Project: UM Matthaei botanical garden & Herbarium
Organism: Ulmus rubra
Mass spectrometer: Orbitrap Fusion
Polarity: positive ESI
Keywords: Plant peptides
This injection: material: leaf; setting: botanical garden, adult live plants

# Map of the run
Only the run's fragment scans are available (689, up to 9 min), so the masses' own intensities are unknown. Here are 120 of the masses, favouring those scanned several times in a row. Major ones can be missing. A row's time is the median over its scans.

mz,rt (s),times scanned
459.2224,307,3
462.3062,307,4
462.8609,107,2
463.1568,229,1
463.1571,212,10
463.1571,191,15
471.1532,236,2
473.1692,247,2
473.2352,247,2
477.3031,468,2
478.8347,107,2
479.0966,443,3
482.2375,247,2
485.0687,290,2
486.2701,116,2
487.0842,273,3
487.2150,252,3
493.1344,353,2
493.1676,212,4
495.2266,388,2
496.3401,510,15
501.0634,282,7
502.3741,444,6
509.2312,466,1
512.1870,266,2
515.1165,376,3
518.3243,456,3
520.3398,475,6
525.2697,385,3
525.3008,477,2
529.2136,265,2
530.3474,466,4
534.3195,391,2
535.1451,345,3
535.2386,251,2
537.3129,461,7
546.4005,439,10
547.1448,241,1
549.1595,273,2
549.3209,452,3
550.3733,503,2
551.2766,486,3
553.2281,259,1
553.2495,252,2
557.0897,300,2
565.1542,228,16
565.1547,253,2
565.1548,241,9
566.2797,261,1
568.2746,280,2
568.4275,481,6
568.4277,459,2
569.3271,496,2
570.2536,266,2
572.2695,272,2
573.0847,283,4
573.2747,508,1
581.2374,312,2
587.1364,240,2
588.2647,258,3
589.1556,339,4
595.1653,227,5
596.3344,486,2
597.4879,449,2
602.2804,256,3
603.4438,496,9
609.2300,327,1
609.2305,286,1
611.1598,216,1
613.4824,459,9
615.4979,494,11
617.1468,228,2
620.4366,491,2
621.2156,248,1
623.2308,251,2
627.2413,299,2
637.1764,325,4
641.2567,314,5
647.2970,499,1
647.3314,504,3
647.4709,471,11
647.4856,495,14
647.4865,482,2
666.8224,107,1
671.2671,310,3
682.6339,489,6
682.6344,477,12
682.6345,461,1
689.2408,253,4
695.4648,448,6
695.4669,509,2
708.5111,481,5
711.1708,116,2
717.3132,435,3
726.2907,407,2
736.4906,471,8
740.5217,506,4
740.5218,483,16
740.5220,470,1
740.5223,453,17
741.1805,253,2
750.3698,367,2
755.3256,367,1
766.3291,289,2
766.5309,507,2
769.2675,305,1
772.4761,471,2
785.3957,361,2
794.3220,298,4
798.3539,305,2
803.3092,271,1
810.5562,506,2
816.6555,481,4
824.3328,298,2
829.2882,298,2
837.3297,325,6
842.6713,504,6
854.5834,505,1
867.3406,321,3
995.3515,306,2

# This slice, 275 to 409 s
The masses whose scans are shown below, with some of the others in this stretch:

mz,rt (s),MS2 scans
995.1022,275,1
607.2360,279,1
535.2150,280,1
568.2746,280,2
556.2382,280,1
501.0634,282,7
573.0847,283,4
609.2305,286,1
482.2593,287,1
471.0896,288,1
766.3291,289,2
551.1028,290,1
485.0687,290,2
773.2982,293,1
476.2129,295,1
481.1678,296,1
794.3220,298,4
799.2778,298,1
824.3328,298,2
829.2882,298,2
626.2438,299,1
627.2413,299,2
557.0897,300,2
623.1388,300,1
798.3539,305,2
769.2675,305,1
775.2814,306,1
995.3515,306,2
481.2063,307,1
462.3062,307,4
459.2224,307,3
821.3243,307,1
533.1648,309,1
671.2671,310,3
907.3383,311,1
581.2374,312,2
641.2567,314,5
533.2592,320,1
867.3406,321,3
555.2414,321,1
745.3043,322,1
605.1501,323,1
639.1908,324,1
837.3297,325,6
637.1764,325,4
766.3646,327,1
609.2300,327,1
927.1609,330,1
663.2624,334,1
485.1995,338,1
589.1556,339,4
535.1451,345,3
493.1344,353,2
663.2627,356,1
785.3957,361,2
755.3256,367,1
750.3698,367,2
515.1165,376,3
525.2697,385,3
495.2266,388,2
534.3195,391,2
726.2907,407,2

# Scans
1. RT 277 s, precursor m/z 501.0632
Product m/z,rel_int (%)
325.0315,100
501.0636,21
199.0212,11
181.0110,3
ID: Composition C21H18NaO13+; not identified further.

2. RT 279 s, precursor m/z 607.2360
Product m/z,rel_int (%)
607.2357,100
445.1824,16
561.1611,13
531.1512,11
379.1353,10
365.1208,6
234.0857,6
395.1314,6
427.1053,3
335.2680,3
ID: Tentative composition C28H40NaO13+. This scan alone may not settle the call.

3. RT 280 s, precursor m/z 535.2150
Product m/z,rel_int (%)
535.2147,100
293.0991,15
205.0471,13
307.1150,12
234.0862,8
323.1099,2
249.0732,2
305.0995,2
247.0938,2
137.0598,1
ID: Composition C25H36NaO11+; not identified further. (p = 0.99).
Annotated peaks: 535.2147 precursor; 323.1099 C14H20NaO7+; 307.1150 C14H20NaO6+; 305.0995 C14H18NaO6+; 249.0732 C11H14NaO5+; 247.0938 C12H16NaO4+; 234.0862 C11H15NaO4+•; 205.0471 C9H10NaO4+; 137.0598 C8H9O2+

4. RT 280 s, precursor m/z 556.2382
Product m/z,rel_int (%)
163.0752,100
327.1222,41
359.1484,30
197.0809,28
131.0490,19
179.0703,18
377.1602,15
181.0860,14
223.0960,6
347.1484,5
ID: Ion C26H38NO12+, likely [M+NH4]+ of C26H34O12; structure open. (p = 0.99). Class: Lignan glycosides.
Annotated peaks: 377.1602 C20H25O7+ loss of C6H13NO5; 197.0809 C10H13O4+; 181.0860 C10H13O3+; 179.0703 C10H11O3+; 163.0752 C10H11O2+; 131.0490 C9H7O+

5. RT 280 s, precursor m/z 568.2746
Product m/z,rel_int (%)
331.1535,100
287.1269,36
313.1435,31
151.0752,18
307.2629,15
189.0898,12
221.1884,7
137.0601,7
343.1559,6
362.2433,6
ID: Composition C28H42NO11+; not identified further. This scan alone may not settle the call.

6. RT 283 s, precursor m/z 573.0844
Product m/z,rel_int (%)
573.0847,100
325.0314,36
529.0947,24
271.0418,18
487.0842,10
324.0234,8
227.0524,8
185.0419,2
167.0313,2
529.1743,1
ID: Tentatively Quercetin 3-O-malonylglucoside, O=C(O)CC(=O)OCC1OC(Oc2c(-c3ccc(O)c(O)c3)oc3cc(O)cc(O)c3c2=O)C(O)C(O)C1O or a related isomer (C24H22O15, [M+Na]+).

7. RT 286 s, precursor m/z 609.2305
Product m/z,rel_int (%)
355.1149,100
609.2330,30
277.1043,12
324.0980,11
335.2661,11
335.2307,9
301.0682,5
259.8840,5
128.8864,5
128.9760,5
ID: Ion C31H38NaO11+, likely [M+Na]+ of C31H38O11; structure open.

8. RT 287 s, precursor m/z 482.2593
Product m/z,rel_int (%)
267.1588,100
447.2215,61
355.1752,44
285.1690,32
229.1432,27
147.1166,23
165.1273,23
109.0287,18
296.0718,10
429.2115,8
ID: Tentative composition C21H40NO11+.

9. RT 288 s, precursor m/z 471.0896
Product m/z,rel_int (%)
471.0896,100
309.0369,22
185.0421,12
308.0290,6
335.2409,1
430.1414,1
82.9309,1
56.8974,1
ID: [M+Na]+ of C21H20O11; probably Kaempferol-3-O-glucoside, O=c1c(OC2OC(CO)C(O)C(O)C2O)c(-c2ccc(O)cc2)oc2cc(O)cc(O)c12 or a near isomer. (p = 0.82).
Annotated peaks: 471.0896 precursor; 309.0369 C15H10NaO6+ loss of C6H10O5; 308.0290 C15H9NaO6+•; 185.0421 C6H10NaO5+

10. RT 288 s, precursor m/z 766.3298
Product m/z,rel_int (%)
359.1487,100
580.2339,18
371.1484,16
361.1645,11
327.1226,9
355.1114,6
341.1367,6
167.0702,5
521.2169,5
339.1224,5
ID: Ion C37H52NO16+, likely [M+NH4]+ of C37H48O16; structure open. (p = 0.94). Class: 2-arylbenzofuran flavonoids.
Annotated peaks: 361.1645 C20H25O6+; 359.1487 C20H23O6+; 339.1224 C20H19O5+; 327.1226 C19H19O5+; 167.0702 C9H11O3+

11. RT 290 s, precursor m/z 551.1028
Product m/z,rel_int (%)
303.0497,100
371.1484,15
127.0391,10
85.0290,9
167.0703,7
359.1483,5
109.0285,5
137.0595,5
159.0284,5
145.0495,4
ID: Formula C24H22O15, ion [M+H]+. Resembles Quercetin 3-O-malonylglucoside (O=C(O)CC(=O)OCC1OC(Oc2c(-c3ccc(O)c(O)c3)oc3cc(O)cc(O)c3c2=O)C(O)C(O)C1O) but not peak for peak; possibly an isomer.
Annotated peaks: 303.0497 C15H11O7+; 159.0284 C6H7O5+; 145.0495 C6H9O4+; 127.0391 C6H7O3+; 109.0285 C6H5O2+; 85.0290 C4H5O2+

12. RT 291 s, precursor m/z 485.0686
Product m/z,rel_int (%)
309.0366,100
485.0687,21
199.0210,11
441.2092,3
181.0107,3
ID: Composition C21H18NaO12+; not identified further.

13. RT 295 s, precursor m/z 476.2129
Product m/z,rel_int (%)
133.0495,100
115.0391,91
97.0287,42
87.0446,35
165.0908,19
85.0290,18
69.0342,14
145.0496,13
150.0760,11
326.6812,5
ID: Ion C21H34NO11+, likely [M+NH4]+ of C21H30O11; structure open. (p = 0.98). Class: Organooxygen compounds.
Possible structures for C21H30O11 [M+NH4]+ (probability): 2-Methoxy-4-allylphenyl 6-O-apio-furanosyl-glucopyranoside, C=CCc1ccc(OC2OC(COC3OCC(O)(CO)C3O)C(O)C(O)C2O)c(OC)c1 (50%); Gein, C=CCc1ccc(OC2OC(COC3OCC(O)C(O)C3O)C(O)C(O)C2O)c(OC)c1 (4%); other (46%)
Annotated peaks: 165.0908 C10H13O2+; 150.0760 C5H12NO4+; 145.0496 C6H9O4+; 133.0495 C5H9O4+; 115.0391 C5H7O3+; 97.0287 C5H5O2+; 87.0446 C4H7O2+; 85.0290 C4H5O2+; 69.0342 C4H5O+

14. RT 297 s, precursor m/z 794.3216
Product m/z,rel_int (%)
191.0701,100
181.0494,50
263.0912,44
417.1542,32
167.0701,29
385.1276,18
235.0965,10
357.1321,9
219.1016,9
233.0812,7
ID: Ion C38H52NO17+, likely [M+NH4]+ of C38H48O17; structure open. (p = 0.93). Class: Lignan glycosides.
Annotated peaks: 417.1542 C22H25O8+; 263.0912 C14H15O5+; 235.0965 C13H15O4+; 233.0812 C13H13O4+; 219.1016 C13H15O3+; 191.0701 C11H11O3+; 181.0494 C9H9O4+; 167.0701 C9H11O3+

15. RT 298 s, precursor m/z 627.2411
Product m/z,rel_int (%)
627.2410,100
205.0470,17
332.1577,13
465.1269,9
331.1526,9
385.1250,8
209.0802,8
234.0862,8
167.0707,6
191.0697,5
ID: Tentative composition C28H39N2O14+. This scan alone may not settle the call. (p = 0.71).
Annotated peaks: 627.2410 precursor; 465.1269 C21H23NO11+•; 385.1250 C16H21N2O9+; 205.0470 C6H9N2O6+; 167.0707 C9H11O3+

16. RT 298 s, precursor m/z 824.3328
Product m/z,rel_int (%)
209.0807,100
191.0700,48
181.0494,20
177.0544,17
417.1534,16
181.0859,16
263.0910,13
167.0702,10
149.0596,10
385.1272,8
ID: Ion C39H54NO18+, likely [M+NH4]+ of C39H50O18; structure open. (p = 0.98). Class: Lignan glycosides.
Possible structures for C39H50O18 [M+NH4]+ (probability): COc1cc(C2OCC3C(c4cc(OC)c(OC(CO)C(O)c5cc(OC)c(OC6OC(CO)C(O)C(O)C6O)c(OC)c5)c(OC)c4)OCC23)cc(OC)c1O (9%); COc1cc(C(O)C(CO)Oc2c(OC)cc(C3OCC4C(c5cc(OC)c(OC6OC(CO)C(O)C(O)C6O)c(OC)c5)OCC34)cc2OC)cc(OC)c1O (7%); other (84%)
Annotated peaks: 417.1534 C32H19N+•; 209.0807 C11H13O4+; 191.0700 C11H11O3+; 181.0859 C10H13O3+; 181.0494 C9H9O4+; 177.0544 C10H9O3+; 167.0702 C9H11O3+; 149.0596 C9H9O2+

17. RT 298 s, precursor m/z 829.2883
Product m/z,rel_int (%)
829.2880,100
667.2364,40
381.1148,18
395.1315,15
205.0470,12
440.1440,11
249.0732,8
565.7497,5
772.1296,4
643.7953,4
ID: Comes out with scan 16, and the two masses fit one molecule, C39H50O18, as [M+NH4]+ there and [M+Na]+ here. So this ion is probably C39H50NaO18+.
Possible structures for C39H50O18 [M+Na]+ (probability): COc1cc(C2OCC3C(c4cc(OC)c(OC(CO)C(O)c5cc(OC)c(OC6OC(CO)C(O)C(O)C6O)c(OC)c5)c(OC)c4)OCC23)cc(OC)c1O (29%); COc1cc(C(O)C(CO)Oc2c(OC)cc(C3OCC4C(c5cc(OC)c(OC6OC(CO)C(O)C(O)C6O)c(OC)c5)OCC34)cc2OC)cc(OC)c1O (7%); COc1cc(C2OCC3C(c4cc(OC)c(OC(CO)C(O)c5ccc(OC)c(OC6OC(CO)C(O)C(O)C6O)c5OC)c(OC)c4)OCC23)cc(OC)c1O (in silico) (3%); other (61%)
Annotated peaks: 829.2880 precursor; 667.2364 C33H40NaO13+ loss of C6H10O5; 440.1440 C22H25NaO8+•; 395.1315 C17H24NaO9+; 249.0732 C11H14NaO5+; 205.0470 C9H10NaO4+

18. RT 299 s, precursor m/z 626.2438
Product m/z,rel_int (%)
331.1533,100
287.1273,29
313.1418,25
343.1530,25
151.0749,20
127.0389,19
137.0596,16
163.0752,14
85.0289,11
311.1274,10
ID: Ion C29H40NO14+, likely [M+NH4]+ of C29H36O14; structure open.

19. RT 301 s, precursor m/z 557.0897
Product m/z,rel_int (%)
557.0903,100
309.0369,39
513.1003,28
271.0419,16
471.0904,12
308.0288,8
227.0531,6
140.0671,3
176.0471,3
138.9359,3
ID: Ion C24H22NaO14+, likely [M+Na]+ of C24H22O14; structure open. (p = 0.99). Class: Flavonoids.
Possible structures for C24H22O14 [M+Na]+ (probability): UNII-Y21Y84KXUM, O=C(O)CC(=O)OCC1OC(Oc2c(-c3ccc(O)cc3)oc3cc(O)cc(O)c3c2=O)C(O)C(O)C1O (49%); O=C(O)CC(=O)OC1C(O)C(CO)OC(Oc2c(-c3ccc(O)cc3)oc3cc(O)cc(O)c3c2=O)C1O (13%); O=C(O)CC(=O)OC1C(CO)OC(Oc2c(-c3ccc(O)cc3)oc3cc(O)cc(O)c3c2=O)C(O)C1O (11%); other (27%)
Annotated peaks: 557.0903 precursor; 513.1003 C23H22NaO12+ loss of CO2; 471.0904 C21H20NaO11+ loss of C3H2O3; 309.0369 C15H10NaO6+; 227.0531 C8H12NaO6+

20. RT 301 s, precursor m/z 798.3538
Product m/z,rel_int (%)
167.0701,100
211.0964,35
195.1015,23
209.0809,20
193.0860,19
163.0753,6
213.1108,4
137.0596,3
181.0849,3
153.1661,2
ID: Ion C38H56NO17+, likely [M+NH4]+ of C38H52O17; structure open. (p = 0.82). Class: Lignan glycosides.
Annotated peaks: 211.0964 C11H15O4+; 209.0809 C11H13O4+; 195.1015 C11H15O3+; 193.0860 C11H13O3+; 167.0701 C9H11O3+; 163.0753 C10H11O2+

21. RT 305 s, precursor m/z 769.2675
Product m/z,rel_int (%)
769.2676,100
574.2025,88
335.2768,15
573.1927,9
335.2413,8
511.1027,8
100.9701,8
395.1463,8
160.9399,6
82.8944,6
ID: Tentative composition C37H46NaO16+. (p = 0.74).
Annotated peaks: 769.2676 precursor; 574.2025 C27H35NaO12+•; 395.1463 C21H24NaO6+

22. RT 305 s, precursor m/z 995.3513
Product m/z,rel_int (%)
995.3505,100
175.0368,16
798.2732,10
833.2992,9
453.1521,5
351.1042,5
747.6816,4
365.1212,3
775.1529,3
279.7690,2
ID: Ion C48H60NaO21+, likely [M+Na]+ of C48H60O21; structure open. (p = 0.92).
Possible structures for C48H60O21 [M+Na]+ (probability): COc1cc(C(O)C(CO)Oc2c(OC)cc(C3OCC4C(c5cc(OC)c(OC(CO)C(O)c6ccc(OC7OC(CO)C(O)C(O)C7O)c(OC)c6)c(OC)c5)OCC34)cc2OC)ccc1O (in silico) (8%); COc1cc(C(O)C(CO)Oc2c(OC)cc(C3CC4OC(c5cc(OC)c(OC(CO)C(O)c6ccc(OC7OC(CO)C(O)C(O)C7O)c(OC)c6)c(OC)c5)CC4O3)cc2OC)ccc1O (in silico) (6%); other (86%)
Annotated peaks: 995.3505 precursor; 833.2992 C42H50NaO16+ loss of C6H10O5; 453.1521 C23H26NaO8+; 365.1212 C16H22NaO8+; 175.0368 C8H8NaO3+

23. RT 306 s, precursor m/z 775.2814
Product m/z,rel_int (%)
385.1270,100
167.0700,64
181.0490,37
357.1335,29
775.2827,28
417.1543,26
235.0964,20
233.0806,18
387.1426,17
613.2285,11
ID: Composition C38H47O17+; not identified further. (p = 0.97). Class: Lignan glycosides.
Annotated peaks: 775.2827 precursor; 613.2285 C32H37O12+ loss of C6H10O5; 417.1543 C22H25O8+; 357.1335 C20H21O6+; 235.0964 C13H15O4+; 233.0806 C13H13O4+; 167.0700 C9H11O3+

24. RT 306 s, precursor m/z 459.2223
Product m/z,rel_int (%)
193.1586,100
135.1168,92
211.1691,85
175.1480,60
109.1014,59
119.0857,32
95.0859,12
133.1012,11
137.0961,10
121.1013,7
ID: Tentatively CC1=CC(=O)CC(C)(C)C1CCC(C)OC1OC(COC(=O)CC(=O)O)C(O)C(O)C1O or a related isomer (C22H34O10, [M+H]+). (p = 0.70). Class: Fatty Acyls.
Annotated peaks: 211.1691 C13H23O2+; 193.1586 C13H21O+; 175.1480 C13H19+; 137.0961 C9H13O+; 135.1168 C10H15+; 133.1012 C10H13+; 121.1013 C9H13+; 119.0857 C9H11+; 109.1014 C8H13+; 95.0859 C7H11+

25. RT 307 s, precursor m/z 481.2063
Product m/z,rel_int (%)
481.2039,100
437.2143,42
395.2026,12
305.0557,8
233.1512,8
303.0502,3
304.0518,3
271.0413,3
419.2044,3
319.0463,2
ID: Ion C22H34NaO10+, likely [M+Na]+ of C22H34O10; structure open. (p = 0.94).
Possible structures for C22H34O10 [M+Na]+ (probability): CC1=CC(=O)CC(C)(C)C1CCC(C)OC1OC(COC(=O)CC(=O)O)C(O)C(O)C1O (35%); other (65%)
Annotated peaks: 481.2039 precursor; 437.2143 C21H34NaO8+ loss of CO2; 419.2044 C21H32NaO7+ loss of CH2O3; 233.1512 C13H22NaO2+

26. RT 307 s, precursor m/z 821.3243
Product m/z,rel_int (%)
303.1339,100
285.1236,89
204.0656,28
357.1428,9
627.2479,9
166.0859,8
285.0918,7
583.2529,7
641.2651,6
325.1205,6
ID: Ion C41H49N4O14+, likely [M+H]+ of C41H48N4O14; structure open. (p = 0.97). Class: Tetrapyrroles and derivatives.
Possible structures (probability): COC(=O)C1C(=O)c2c([nH]c(Cc3[nH]c(C=O)c(C)c3CCOC3OC(CO)C(O)C(O)C3O)c2C)C1c1[nH]c(C=C2NC(=O)C(C3CO3)=C2C)c(C)c1CCC(=O)O as [M+H]+ (in silico) (10%); Ep-PxB-2, COC(=O)C1C(=O)c2c([nH]c(Cc3[nH]c(C=O)c(C)c3CCOC3OC(CO)C(O)C(O)C3O)c2C)C1c1[nH]c(C=C2NC(=O)C(C(O)CO)=C2C)c(C)c1CCC(=O)O as [M+H-H2O]+ (4%); COC(=O)C1C(=O)c2c([nH]c(Cc3[nH]c(C=O)c(C)c3CCOC3OC(CO)C=C(O)C3O)c2C)C1c1[nH]c(C=C2NC(=O)C(C(O)CO)=C2C)c(C)c1CCC(=O)O as [M+H]+ (in silico) (3%); other (83%)
Annotated peaks: 641.2651 C40H37N2O6+; 627.2479 C34H35N4O8+ loss of C7H14O6; 583.2529 C27H39N2O12+; 303.1339 C16H19N2O4+; 285.1236 C16H17N2O3+; 285.0918 C20H13O2+; 204.0656 C11H10NO3+; 166.0859 C9H12NO2+

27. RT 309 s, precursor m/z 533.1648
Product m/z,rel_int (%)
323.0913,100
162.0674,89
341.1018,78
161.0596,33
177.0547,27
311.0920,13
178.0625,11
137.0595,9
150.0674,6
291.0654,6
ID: Ion C26H29O12+, likely [M+H]+ of C26H28O12; structure open. (p = 0.92).
Annotated peaks: 341.1018 C19H17O6+ loss of C7H12O6; 323.0913 C19H15O5+; 311.0920 C18H15O5+; 291.0654 C18H11O4+; 178.0625 C10H10O3+•; 177.0547 C10H9O3+; 162.0674 C10H10O2+•; 161.0596 C10H9O2+; 137.0595 C8H9O2+

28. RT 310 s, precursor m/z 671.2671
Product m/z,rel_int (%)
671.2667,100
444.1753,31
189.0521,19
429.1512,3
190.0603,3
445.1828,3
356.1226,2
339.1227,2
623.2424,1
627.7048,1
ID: Ion C33H44NaO13+, likely [M+Na]+ of C33H44O13; structure open. (p = 0.92).
Annotated peaks: 671.2667 precursor; 444.1753 C22H29NaO8+•; 339.1227 C20H19O5+; 189.0521 C9H10NaO3+

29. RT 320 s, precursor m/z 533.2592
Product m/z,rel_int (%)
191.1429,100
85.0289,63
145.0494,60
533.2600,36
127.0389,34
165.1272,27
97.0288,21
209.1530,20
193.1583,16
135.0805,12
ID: Composition C25H41O12+; not identified further. (p = 0.98).
Annotated peaks: 533.2600 precursor; 193.1583 C13H21O+; 191.1429 C13H19O+; 165.1272 C11H17O+; 145.0494 C6H9O4+; 135.0805 C9H11O+; 127.0389 C6H7O3+; 97.0288 C5H5O2+; 85.0289 C4H5O2+

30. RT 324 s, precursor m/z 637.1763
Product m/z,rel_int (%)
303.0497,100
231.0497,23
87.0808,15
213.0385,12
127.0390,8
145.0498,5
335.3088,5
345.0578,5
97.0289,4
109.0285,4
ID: Ion C29H33O16+, likely [M+H]+ of C29H32O16; structure open. (p = 0.94). Class: Flavonoids.
Annotated peaks: 303.0497 C15H11O7+; 231.0497 C9H11O7+; 145.0498 C6H9O4+; 127.0390 C6H7O3+; 97.0289 C5H5O2+; 87.0808 C5H11O+

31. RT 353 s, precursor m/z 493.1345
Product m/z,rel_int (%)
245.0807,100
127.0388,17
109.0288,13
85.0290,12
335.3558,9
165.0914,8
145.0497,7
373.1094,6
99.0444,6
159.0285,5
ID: Composition C23H25O12+; not identified further. (p = 1.00). Class: Stilbenes.
Annotated peaks: 245.0807 C14H13O4+; 165.0914 C10H13O2+; 159.0285 C6H7O5+; 145.0497 C6H9O4+; 127.0388 C6H7O3+; 109.0288 C6H5O2+; 99.0444 C5H7O2+; 85.0290 C4H5O2+

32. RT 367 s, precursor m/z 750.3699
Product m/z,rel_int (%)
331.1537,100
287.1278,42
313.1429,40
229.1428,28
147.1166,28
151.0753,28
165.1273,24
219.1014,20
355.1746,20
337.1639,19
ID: No annotation.

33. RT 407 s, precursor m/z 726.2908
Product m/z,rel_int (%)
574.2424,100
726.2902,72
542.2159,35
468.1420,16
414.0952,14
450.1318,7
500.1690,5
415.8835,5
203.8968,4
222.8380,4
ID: Ranked ion formulas (unconfirmed): C41H44NO11+, score 0.54. Top candidate: [M+H]+ of C41H43NO11.

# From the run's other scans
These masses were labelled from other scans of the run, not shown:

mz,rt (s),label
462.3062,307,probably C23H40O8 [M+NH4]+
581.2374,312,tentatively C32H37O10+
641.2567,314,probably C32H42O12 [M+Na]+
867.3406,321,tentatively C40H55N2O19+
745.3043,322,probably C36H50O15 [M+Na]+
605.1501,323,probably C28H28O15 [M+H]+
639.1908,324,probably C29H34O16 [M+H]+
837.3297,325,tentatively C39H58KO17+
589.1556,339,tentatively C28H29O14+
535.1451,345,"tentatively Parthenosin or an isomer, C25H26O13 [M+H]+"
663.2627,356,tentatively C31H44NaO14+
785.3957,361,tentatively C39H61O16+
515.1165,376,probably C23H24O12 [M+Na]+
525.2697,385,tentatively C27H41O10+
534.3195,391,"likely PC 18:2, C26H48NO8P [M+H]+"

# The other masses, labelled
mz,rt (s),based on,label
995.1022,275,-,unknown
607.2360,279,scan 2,tentatively C28H40NaO13+
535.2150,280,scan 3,C25H36NaO11+
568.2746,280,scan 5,probably C28H42NO11+
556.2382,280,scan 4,probably C26H34O12 [M+NH4]+
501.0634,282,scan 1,probably C21H18NaO13+
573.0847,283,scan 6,"tentatively Quercetin 3-O-malonylglucoside or an isomer, C24H22O15 [M+Na]+"
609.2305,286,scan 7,probably C31H38O11 [M+Na]+
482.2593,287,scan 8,tentatively C21H40NO11+
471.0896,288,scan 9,"likely Kaempferol-3-O-glucoside or an isomer, C21H20O11 [M+Na]+"
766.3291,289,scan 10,probably C37H48O16 [M+NH4]+
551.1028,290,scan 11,"tentatively Quercetin 3-O-malonylglucoside or an isomer, C24H22O15 [M+H]+"
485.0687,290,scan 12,probably C21H18NaO12+
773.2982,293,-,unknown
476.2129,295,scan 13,probably C21H30O11 [M+NH4]+
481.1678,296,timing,probably [M+Na]+ of the molecule that gives 476.2129 (C21H30O11)
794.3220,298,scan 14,probably C38H48O17 [M+NH4]+
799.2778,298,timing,probably [M+Na]+ of the molecule that gives 794.3220 (C38H48O17)
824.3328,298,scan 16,probably C39H50O18 [M+NH4]+
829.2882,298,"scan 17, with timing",probably [M+Na]+ of the molecule that gives 824.3328 (C39H50O18)
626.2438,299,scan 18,probably C29H36O14 [M+NH4]+
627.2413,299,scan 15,tentatively C28H39N2O14+
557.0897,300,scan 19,probably C24H22O14 [M+Na]+
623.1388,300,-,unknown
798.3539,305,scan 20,probably C38H52O17 [M+NH4]+
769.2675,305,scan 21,tentatively C37H46NaO16+
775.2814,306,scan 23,C38H47O17+
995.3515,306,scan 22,probably C48H60O21 [M+Na]+
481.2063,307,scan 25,probably C22H34O10 [M+Na]+
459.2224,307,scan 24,"tentatively CC1=CC(=O)CC(C)(C)C1CCC(C)OC1OC(COC(=O)CC(=O)O)C(O)C(O)C1O or an isomer, C22H34O10 [M+H]+"
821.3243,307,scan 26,probably C41H48N4O14 [M+H]+
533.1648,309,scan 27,probably C26H28O12 [M+H]+
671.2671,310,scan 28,probably C33H44O13 [M+Na]+
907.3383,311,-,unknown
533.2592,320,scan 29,C25H41O12+
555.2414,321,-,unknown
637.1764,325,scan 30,probably C29H32O16 [M+H]+
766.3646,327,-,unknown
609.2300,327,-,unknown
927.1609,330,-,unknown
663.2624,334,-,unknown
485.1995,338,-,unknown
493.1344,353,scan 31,C23H25O12+
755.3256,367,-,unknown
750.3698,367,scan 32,unknown
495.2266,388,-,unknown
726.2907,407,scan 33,unknown

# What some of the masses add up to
- At 295 s, 2 masses probably come from one molecule, C21H30O11: 476.2129 [M+NH4]+ and 481.1678 [M+Na]+.
- At 298 s, 2 masses probably come from one molecule, C38H48O17: 794.3220 [M+NH4]+ and 799.2778 [M+Na]+.
- At 298 s, 2 masses probably come from one molecule, C39H50O18: 824.3328 [M+NH4]+ and 829.2882 [M+Na]+.